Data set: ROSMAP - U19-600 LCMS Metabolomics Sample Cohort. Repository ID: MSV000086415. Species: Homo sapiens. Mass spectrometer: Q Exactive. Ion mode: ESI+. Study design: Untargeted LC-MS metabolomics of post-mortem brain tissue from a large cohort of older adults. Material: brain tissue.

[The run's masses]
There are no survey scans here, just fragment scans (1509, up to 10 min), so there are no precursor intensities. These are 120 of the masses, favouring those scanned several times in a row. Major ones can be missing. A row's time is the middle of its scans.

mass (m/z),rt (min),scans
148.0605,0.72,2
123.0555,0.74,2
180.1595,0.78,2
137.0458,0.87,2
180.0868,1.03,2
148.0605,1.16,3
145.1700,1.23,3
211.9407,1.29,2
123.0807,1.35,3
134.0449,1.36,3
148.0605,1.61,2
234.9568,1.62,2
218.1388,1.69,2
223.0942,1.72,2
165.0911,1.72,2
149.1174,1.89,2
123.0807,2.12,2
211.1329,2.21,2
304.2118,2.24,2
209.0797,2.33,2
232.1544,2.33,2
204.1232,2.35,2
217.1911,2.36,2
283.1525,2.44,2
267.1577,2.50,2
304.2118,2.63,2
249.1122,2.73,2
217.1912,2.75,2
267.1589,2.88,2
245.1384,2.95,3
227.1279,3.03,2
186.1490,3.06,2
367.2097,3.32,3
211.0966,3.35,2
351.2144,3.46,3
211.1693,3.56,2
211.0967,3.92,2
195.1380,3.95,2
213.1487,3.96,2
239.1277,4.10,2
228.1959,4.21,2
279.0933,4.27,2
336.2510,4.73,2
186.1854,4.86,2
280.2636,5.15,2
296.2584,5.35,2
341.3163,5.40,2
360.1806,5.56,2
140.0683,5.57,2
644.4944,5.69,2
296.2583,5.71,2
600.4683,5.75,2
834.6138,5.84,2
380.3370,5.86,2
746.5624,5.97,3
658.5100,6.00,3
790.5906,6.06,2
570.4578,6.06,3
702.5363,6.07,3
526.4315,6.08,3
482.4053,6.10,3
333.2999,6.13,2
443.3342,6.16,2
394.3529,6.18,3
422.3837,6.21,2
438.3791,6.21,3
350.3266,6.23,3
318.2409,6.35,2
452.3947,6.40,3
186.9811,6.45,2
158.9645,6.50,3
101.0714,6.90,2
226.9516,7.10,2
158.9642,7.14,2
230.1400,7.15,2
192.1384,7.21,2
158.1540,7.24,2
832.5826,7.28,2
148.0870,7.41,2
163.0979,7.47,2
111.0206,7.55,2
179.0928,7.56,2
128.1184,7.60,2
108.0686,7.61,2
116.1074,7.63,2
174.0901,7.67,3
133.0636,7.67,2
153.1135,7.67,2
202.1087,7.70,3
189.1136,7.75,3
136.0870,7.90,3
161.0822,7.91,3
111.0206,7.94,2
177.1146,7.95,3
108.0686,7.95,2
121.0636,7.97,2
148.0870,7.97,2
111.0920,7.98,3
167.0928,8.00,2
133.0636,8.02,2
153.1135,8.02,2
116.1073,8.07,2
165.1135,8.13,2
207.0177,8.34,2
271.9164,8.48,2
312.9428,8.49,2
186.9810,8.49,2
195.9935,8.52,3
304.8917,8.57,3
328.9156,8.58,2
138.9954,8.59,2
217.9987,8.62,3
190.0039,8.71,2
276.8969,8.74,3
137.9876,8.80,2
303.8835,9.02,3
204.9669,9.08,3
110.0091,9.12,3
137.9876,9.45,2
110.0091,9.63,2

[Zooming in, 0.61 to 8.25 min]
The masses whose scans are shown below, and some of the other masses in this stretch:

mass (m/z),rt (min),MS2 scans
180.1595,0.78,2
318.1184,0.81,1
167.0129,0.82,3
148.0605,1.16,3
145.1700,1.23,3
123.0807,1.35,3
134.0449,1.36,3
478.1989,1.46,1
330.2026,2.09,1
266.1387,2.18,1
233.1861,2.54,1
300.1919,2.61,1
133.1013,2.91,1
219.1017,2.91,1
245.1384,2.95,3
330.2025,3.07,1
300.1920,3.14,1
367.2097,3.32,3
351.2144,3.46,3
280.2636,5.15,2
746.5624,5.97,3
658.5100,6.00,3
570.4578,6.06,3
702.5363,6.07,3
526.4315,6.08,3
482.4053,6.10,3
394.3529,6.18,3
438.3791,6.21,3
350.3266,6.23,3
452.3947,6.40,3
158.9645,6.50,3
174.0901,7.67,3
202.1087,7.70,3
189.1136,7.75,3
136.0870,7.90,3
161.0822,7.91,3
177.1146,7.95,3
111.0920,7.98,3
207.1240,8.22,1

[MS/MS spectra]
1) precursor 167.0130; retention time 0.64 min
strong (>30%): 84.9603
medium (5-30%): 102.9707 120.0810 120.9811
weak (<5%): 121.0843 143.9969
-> Probably not a sample metabolite as such: calcium adduct ion, CaC5H7N2O2+. Estimated probability 0.86.

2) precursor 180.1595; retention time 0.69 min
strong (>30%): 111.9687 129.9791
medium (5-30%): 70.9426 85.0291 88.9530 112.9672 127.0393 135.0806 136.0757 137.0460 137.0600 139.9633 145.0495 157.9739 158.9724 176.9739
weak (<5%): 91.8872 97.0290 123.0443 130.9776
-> Reads as inorganic or metal-containing ion. This scan alone may not settle the call. Estimated probability 0.78.

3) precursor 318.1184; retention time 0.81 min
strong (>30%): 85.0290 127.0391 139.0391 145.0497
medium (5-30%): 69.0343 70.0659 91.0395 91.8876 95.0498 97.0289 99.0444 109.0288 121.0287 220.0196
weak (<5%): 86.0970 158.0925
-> Composition C13H20NO8+; not identified further. Estimated probability 1.00.
Peak formulas, by exact mass: m/z 145.0497 C6H9O4+ loss of C7H11NO4; m/z 139.0391 C7H7O3+ loss of C6H13NO5; m/z 127.0391 C6H7O3+ loss of C7H13NO5; m/z 121.0287 C7H5O2+ loss of C6H15NO6; m/z 109.0288 C6H5O2+; m/z 99.0444 C5H7O2+; m/z 97.0289 C5H5O2+; m/z 95.0498 C6H7O+; m/z 91.0395 C3H7O3+; m/z 85.0290 C4H5O2+; m/z 69.0343 C4H5O+

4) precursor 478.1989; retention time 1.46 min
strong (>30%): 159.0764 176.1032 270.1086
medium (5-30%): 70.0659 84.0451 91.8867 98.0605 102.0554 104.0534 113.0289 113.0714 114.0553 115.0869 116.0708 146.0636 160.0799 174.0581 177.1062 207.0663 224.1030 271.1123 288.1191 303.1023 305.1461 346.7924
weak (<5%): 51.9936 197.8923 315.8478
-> Ion C18H32N5O8S+, likely [M+H]+ of C18H31N5O8S; structure open. Estimated probability 0.96.
Chance of each structure for C18H31N5O8S [M+H]+: CSCCC(NC(C)=O)C(=O)NC(CCC(=O)O)C(=O)NC(CCCNC(N)=O)C(=O)O (in silico) (0.14); something else (0.86)
Peak formulas, by exact mass: m/z 305.1461 C11H21N4O6+ loss of C7H11NO2S; m/z 303.1023 C12H19N2O5S+ loss of C6H13N3O3; m/z 288.1191 C11H18N3O6+ loss of C7H14N2O2S; m/z 270.1086 C11H16N3O5+; m/z 224.1030 C10H14N3O3+; m/z 176.1032 C6H14N3O3+; m/z 174.0581 C7H12NO2S+; m/z 159.0764 C6H11N2O3+; m/z 146.0636 C6H12NOS+; m/z 116.0708 C5H10NO2+; m/z 115.0869 C5H11N2O+; m/z 114.0553 C5H8NO2+; m/z 113.0714 C5H9N2O+; m/z 104.0534 C4H10NS+; m/z 102.0554 C4H8NO2+; m/z 98.0605 C5H8NO+; m/z 84.0451 C4H6NO+; m/z 70.0659 C4H8N+

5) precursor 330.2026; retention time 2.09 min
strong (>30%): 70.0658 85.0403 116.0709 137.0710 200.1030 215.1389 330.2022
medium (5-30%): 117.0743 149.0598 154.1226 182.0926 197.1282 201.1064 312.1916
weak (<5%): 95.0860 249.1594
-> Composition C15H28N3O5+; not identified further. Estimated probability 0.98.
Peak formulas, by exact mass: m/z 330.2022 C15H28N3O5+ precursor; m/z 215.1389 C10H19N2O3+ loss of C5H9NO2; m/z 200.1030 C8H14N3O3+ loss of C7H14O2; m/z 197.1282 C10H17N2O2+ loss of C5H11NO3; m/z 182.0926 C8H12N3O2+ loss of C7H16O3; m/z 154.1226 C9H16NO+ loss of C6H12N2O4; m/z 149.0598 C9H9O2+; m/z 137.0710 C7H9N2O+ loss of C8H19NO4; m/z 116.0709 C5H10NO2+; m/z 95.0860 C7H11+; m/z 85.0403 C3H5N2O+; m/z 70.0658 C4H8N+

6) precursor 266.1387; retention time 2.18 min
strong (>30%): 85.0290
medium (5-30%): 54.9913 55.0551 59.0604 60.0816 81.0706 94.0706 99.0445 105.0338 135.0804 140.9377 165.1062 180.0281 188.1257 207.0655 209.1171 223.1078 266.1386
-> Composition C14H20NO4+; not identified further. Estimated probability 1.00.
Peak formulas, by exact mass: m/z 266.1386 C14H20NO4+ precursor; m/z 209.1171 C12H17O3+ loss of C2H3NO; m/z 207.0655 C11H11O4+ loss of C3H9N; m/z 135.0804 C9H11O+ loss of C5H9NO3; m/z 105.0338 C7H5O+ loss of C7H15NO3; m/z 99.0445 C5H7O2+ loss of C9H13NO2; m/z 85.0290 C4H5O2+ loss of C10H15NO2; m/z 81.0706 C6H9+ loss of C8H11NO4; m/z 60.0816 C3H10N+; m/z 55.0551 C4H7+

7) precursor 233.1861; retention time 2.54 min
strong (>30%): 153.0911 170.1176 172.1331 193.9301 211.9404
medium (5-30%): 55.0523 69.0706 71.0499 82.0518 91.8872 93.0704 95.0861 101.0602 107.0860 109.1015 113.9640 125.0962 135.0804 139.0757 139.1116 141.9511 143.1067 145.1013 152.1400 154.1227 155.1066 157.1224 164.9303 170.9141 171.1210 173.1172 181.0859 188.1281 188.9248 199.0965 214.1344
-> Composition C11H25N2O3+; not identified further. Another ion of the same compound would help confirm this. Estimated probability 0.90.
Peak formulas, by exact mass: m/z 188.1281 C9H18NO3+ loss of C2H7N; m/z 173.1172 C9H17O3+ loss of C2H8N2; m/z 172.1331 C9H18NO2+ loss of C2H7NO; m/z 170.1176 C9H16NO2+; m/z 157.1224 C9H17O2+ loss of C2H8N2O; m/z 155.1066 C9H15O2+; m/z 154.1227 C9H16NO+; m/z 143.1067 C8H15O2+ loss of C3H10N2O; m/z 139.1116 C9H15O+; m/z 125.0962 C8H13O+; m/z 109.1015 C8H13+; m/z 107.0860 C8H11+; m/z 101.0602 C5H9O2+ loss of C6H16N2O; m/z 95.0861 C7H11+; m/z 93.0704 C7H9+; m/z 71.0499 C4H7O+ loss of C7H18N2O2; m/z 69.0706 C5H9+ loss of C6H16N2O3

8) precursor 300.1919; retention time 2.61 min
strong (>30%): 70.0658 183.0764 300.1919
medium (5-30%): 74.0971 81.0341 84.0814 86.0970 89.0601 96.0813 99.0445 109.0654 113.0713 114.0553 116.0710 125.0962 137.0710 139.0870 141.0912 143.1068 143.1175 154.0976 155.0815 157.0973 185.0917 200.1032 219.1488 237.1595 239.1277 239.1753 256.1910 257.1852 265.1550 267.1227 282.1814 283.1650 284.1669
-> Composition C14H26N3O4+; not identified further. Estimated probability 0.96.
Peak formulas, by exact mass: m/z 300.1919 C14H26N3O4+ precursor; m/z 283.1650 C14H23N2O4+ loss of NH3; m/z 282.1814 C14H24N3O3+ loss of H2O; m/z 265.1550 C14H21N2O3+ loss of H2O + NH3; m/z 239.1753 C13H23N2O2+ loss of CH3NO2; m/z 239.1277 C13H19O4+ loss of CH7N3; m/z 237.1595 C13H21N2O2+ loss of CH5NO2; m/z 219.1488 C13H19N2O+; m/z 200.1032 C8H14N3O3+ loss of C6H12O; m/z 185.0917 C8H13N2O3+ loss of C6H13NO; m/z 183.0764 C8H11N2O3+ loss of C6H15NO; m/z 157.0973 C7H13N2O2+ loss of C7H13NO2; m/z 155.0815 C7H11N2O2+ loss of C7H15NO2; m/z 154.0976 C7H12N3O+ loss of C7H14O3; m/z 143.1175 C7H15N2O+ loss of C7H11NO3; m/z 143.1068 C8H15O2+ loss of C6H11N3O2; m/z 141.0912 C8H13O2+ loss of C6H13N3O2; m/z 139.0870 C7H11N2O+ loss of C7H15NO3; m/z 137.0710 C7H9N2O+ loss of C7H17NO3; m/z 125.0962 C8H13O+ loss of C6H13N3O3; m/z 116.0710 C5H10NO2+ loss of C9H16N2O2; m/z 114.0553 C5H8NO2+ loss of C9H18N2O2; m/z 113.0713 C5H9N2O+ loss of C9H17NO3; m/z 109.0654 C7H9O+ loss of C7H17N3O3; m/z 99.0445 C5H7O2+; m/z 96.0813 C6H10N+; m/z 86.0970 C5H12N+; m/z 84.0814 C5H10N+; m/z 81.0341 C5H5O+; m/z 74.0971 C4H12N+; m/z 70.0658 C4H8N+

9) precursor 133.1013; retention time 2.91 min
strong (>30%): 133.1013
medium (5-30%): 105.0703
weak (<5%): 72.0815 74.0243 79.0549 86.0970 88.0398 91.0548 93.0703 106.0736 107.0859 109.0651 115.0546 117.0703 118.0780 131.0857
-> Composition C10H13+; not identified further. Estimated probability 1.00.
Peak formulas, by exact mass: m/z 133.1013 C10H13+ precursor; m/z 117.0703 C9H9+ loss of CH4; m/z 107.0859 C8H11+ loss of C2H2; m/z 105.0703 C8H9+ loss of C2H4; m/z 93.0703 C7H9+ loss of C3H4; m/z 91.0548 C7H7+ loss of C3H6; m/z 79.0549 C6H7+ loss of C4H6

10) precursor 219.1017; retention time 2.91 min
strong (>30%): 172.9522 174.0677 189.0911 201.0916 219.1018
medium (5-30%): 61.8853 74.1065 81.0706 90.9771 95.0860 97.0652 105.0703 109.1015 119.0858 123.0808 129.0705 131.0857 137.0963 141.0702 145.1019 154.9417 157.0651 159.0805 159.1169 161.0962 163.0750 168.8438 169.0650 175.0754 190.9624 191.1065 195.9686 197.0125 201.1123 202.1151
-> Composition C13H15O3+; not identified further. Estimated probability 1.00.
Chance of each structure for C13H16O4 [M+H-H2O]+: CC(=O)c1ccc2c(c1)C(O)C(C(C)(C)O)O2 (0.18); COc1cc(CO)cc2c1OC(C)(CO)C=C2 (in silico) (0.05); something else (0.77)
Peak formulas, by exact mass: m/z 219.1018 C13H15O3+ precursor; m/z 201.0916 C13H13O2+ loss of H2O; m/z 191.1065 C12H15O2+ loss of CO; m/z 189.0911 C12H13O2+ loss of CH2O; m/z 175.0754 C11H11O2+ loss of C2H4O; m/z 174.0677 C11H10O2+•; m/z 169.0650 C12H9O+; m/z 163.0750 C10H11O2+ loss of C3H4O; m/z 161.0962 C11H13O+ loss of C2H2O2; m/z 159.0805 C11H11O+ loss of C2H4O2; m/z 157.0651 C11H9O+ loss of C2H6O2; m/z 145.1019 C11H13+ loss of C2H2O3; m/z 141.0702 C11H9+ loss of C2H6O3; m/z 137.0963 C9H13O+ loss of C4H2O2; m/z 131.0857 C10H11+ loss of C3H4O3; m/z 129.0705 C10H9+ loss of C3H6O3; m/z 123.0808 C8H11O+ loss of C5H4O2; m/z 119.0858 C9H11+ loss of C4H4O3; m/z 105.0703 C8H9+ loss of C5H6O3; m/z 97.0652 C6H9O+ loss of C7H6O2; m/z 95.0860 C7H11+ loss of C6H4O3; m/z 81.0706 C6H9+ loss of C7H6O3

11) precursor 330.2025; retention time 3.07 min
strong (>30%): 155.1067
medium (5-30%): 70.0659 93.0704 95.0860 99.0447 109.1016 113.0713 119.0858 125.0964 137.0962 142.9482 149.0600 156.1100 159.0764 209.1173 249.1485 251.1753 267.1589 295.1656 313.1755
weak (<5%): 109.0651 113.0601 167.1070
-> Ion C15H28N3O5+, likely [M+H]+ of C15H27N3O5; structure open. Estimated probability 0.77.
Chance of each structure for C15H27N3O5 [M+H]+: 5-(carbamoylamino)-2-(8-oxononanoylamino)pentanoic acid, CC(=O)CCCCCCC(=O)NC(CCCNC(N)=O)C(=O)O (0.44); something else (0.56)
Peak formulas, by exact mass: m/z 295.1656 C15H23N2O4+ loss of H2O + NH3; m/z 251.1753 C14H23N2O2+ loss of CH5NO3; m/z 209.1173 C12H17O3+ loss of C3H11N3O2; m/z 167.1070 C10H15O2+ loss of C5H13N3O3; m/z 159.0764 C6H11N2O3+ loss of C9H17NO2; m/z 155.1067 C9H15O2+ loss of C6H13N3O3; m/z 149.0600 C9H9O2+; m/z 137.0962 C9H13O+ loss of C6H15N3O4; m/z 125.0964 C8H13O+; m/z 119.0858 C9H11+; m/z 113.0713 C5H9N2O+; m/z 113.0601 C6H9O2+; m/z 109.1016 C8H13+; m/z 109.0651 C7H9O+; m/z 99.0447 C5H7O2+; m/z 95.0860 C7H11+; m/z 93.0704 C7H9+; m/z 70.0659 C4H8N+

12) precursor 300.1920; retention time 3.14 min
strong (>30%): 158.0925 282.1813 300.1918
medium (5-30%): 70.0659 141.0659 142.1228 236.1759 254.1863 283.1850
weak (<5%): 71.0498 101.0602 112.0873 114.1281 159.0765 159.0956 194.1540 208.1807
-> Ion C14H26N3O4+, likely [M+H]+ of C14H25N3O4; structure open. Estimated probability 0.75.
Peak formulas, by exact mass: m/z 300.1918 C14H26N3O4+ precursor; m/z 282.1813 C14H24N3O3+ loss of H2O; m/z 254.1863 C13H24N3O2+ loss of CH2O2; m/z 236.1759 C13H22N3O+ loss of CH2O2 + H2O; m/z 208.1807 C12H22N3+ loss of C2H4O4; m/z 194.1540 C12H20NO+ loss of C2H6N2O3; m/z 159.0765 C6H11N2O3+ loss of C8H15NO; m/z 158.0925 C6H12N3O2+ loss of C8H14O2; m/z 142.1228 C8H16NO+ loss of C6H10N2O3; m/z 141.0659 C6H9N2O2+ loss of C8H17NO2; m/z 114.1281 C7H16N+ loss of C7H10N2O4; m/z 112.0873 C5H10N3+ loss of C9H16O4; m/z 101.0602 C5H9O2+ loss of C9H17N3O2; m/z 71.0498 C4H7O+; m/z 70.0659 C4H8N+

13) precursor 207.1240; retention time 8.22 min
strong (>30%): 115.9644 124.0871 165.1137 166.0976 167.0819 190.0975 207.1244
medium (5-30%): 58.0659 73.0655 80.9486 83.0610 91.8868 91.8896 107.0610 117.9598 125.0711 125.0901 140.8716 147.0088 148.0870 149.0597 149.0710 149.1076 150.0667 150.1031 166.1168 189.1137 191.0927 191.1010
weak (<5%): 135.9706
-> Best ion formula, uncertain: C10H15N4O+. Estimated probability 0.63.
Peak formulas, by exact mass: m/z 207.1244 C10H15N4O+ precursor; m/z 191.0927 C9H11N4O+ loss of CH4; m/z 190.0975 C10H12N3O+ loss of NH3; m/z 189.1137 C10H13N4+ loss of H2O; m/z 166.0976 C8H12N3O+ loss of C2H3N; m/z 165.1137 C8H13N4+ loss of C2H2O; m/z 150.1031 C8H12N3+ loss of C2H3NO; m/z 150.0667 C7H8N3O+ loss of C3H7N; m/z 149.1076 C9H13N2+ loss of CH2N2O; m/z 149.0710 C8H9N2O+ loss of C2H6N2; m/z 148.0870 C8H10N3+ loss of C2H5NO; m/z 125.0711 C6H9N2O+ loss of C4H6N2; m/z 124.0871 C6H10N3+ loss of C4H5NO; m/z 107.0610 C6H7N2+ loss of C4H8N2O; m/z 83.0610 C4H7N2+ loss of C6H8N2O; m/z 73.0655 C4H9O+ loss of C6H6N4; m/z 58.0659 C3H8N+ loss of C7H7N3O

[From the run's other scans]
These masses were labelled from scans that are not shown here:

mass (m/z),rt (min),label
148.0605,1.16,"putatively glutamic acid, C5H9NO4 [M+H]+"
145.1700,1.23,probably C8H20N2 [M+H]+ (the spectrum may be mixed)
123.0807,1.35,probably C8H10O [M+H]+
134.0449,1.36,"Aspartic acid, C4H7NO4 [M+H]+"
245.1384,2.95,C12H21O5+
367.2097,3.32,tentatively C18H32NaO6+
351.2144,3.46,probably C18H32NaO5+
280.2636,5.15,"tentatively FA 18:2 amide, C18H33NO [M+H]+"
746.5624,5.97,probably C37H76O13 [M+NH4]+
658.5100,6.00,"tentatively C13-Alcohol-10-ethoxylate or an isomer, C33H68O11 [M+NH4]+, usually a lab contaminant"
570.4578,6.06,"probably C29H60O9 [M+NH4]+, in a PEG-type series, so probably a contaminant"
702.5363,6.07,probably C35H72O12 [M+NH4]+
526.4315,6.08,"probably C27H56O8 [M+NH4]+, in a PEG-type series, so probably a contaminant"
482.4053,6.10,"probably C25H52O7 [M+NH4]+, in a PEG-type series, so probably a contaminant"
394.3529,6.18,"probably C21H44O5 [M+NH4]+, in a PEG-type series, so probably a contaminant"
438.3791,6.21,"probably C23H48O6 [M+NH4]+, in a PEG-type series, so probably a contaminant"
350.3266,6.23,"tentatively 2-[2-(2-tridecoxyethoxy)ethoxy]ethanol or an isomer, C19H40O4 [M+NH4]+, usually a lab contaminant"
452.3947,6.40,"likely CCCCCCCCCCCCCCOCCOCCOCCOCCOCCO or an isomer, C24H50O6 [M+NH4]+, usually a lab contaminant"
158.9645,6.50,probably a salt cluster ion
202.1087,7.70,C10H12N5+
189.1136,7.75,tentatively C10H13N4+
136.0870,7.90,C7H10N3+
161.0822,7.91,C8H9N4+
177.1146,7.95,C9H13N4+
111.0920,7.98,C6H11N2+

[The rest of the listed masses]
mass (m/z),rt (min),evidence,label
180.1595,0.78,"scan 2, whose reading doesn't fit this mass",not assigned
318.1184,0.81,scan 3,C13H20NO8+
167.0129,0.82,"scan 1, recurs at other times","probably a calcium adduct ion (perhaps background, or a peak's tail)"
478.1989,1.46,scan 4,probably C18H31N5O8S [M+H]+
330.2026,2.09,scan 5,C15H28N3O5+
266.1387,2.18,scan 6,C14H20NO4+
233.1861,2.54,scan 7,probably C11H25N2O3+
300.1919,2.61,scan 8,C14H26N3O4+
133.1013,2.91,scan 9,C10H13+
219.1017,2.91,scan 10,C13H15O3+
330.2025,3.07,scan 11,probably C15H27N3O5 [M+H]+
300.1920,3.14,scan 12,probably C14H25N3O4 [M+H]+
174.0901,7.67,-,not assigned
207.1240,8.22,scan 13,tentatively C10H15N4O+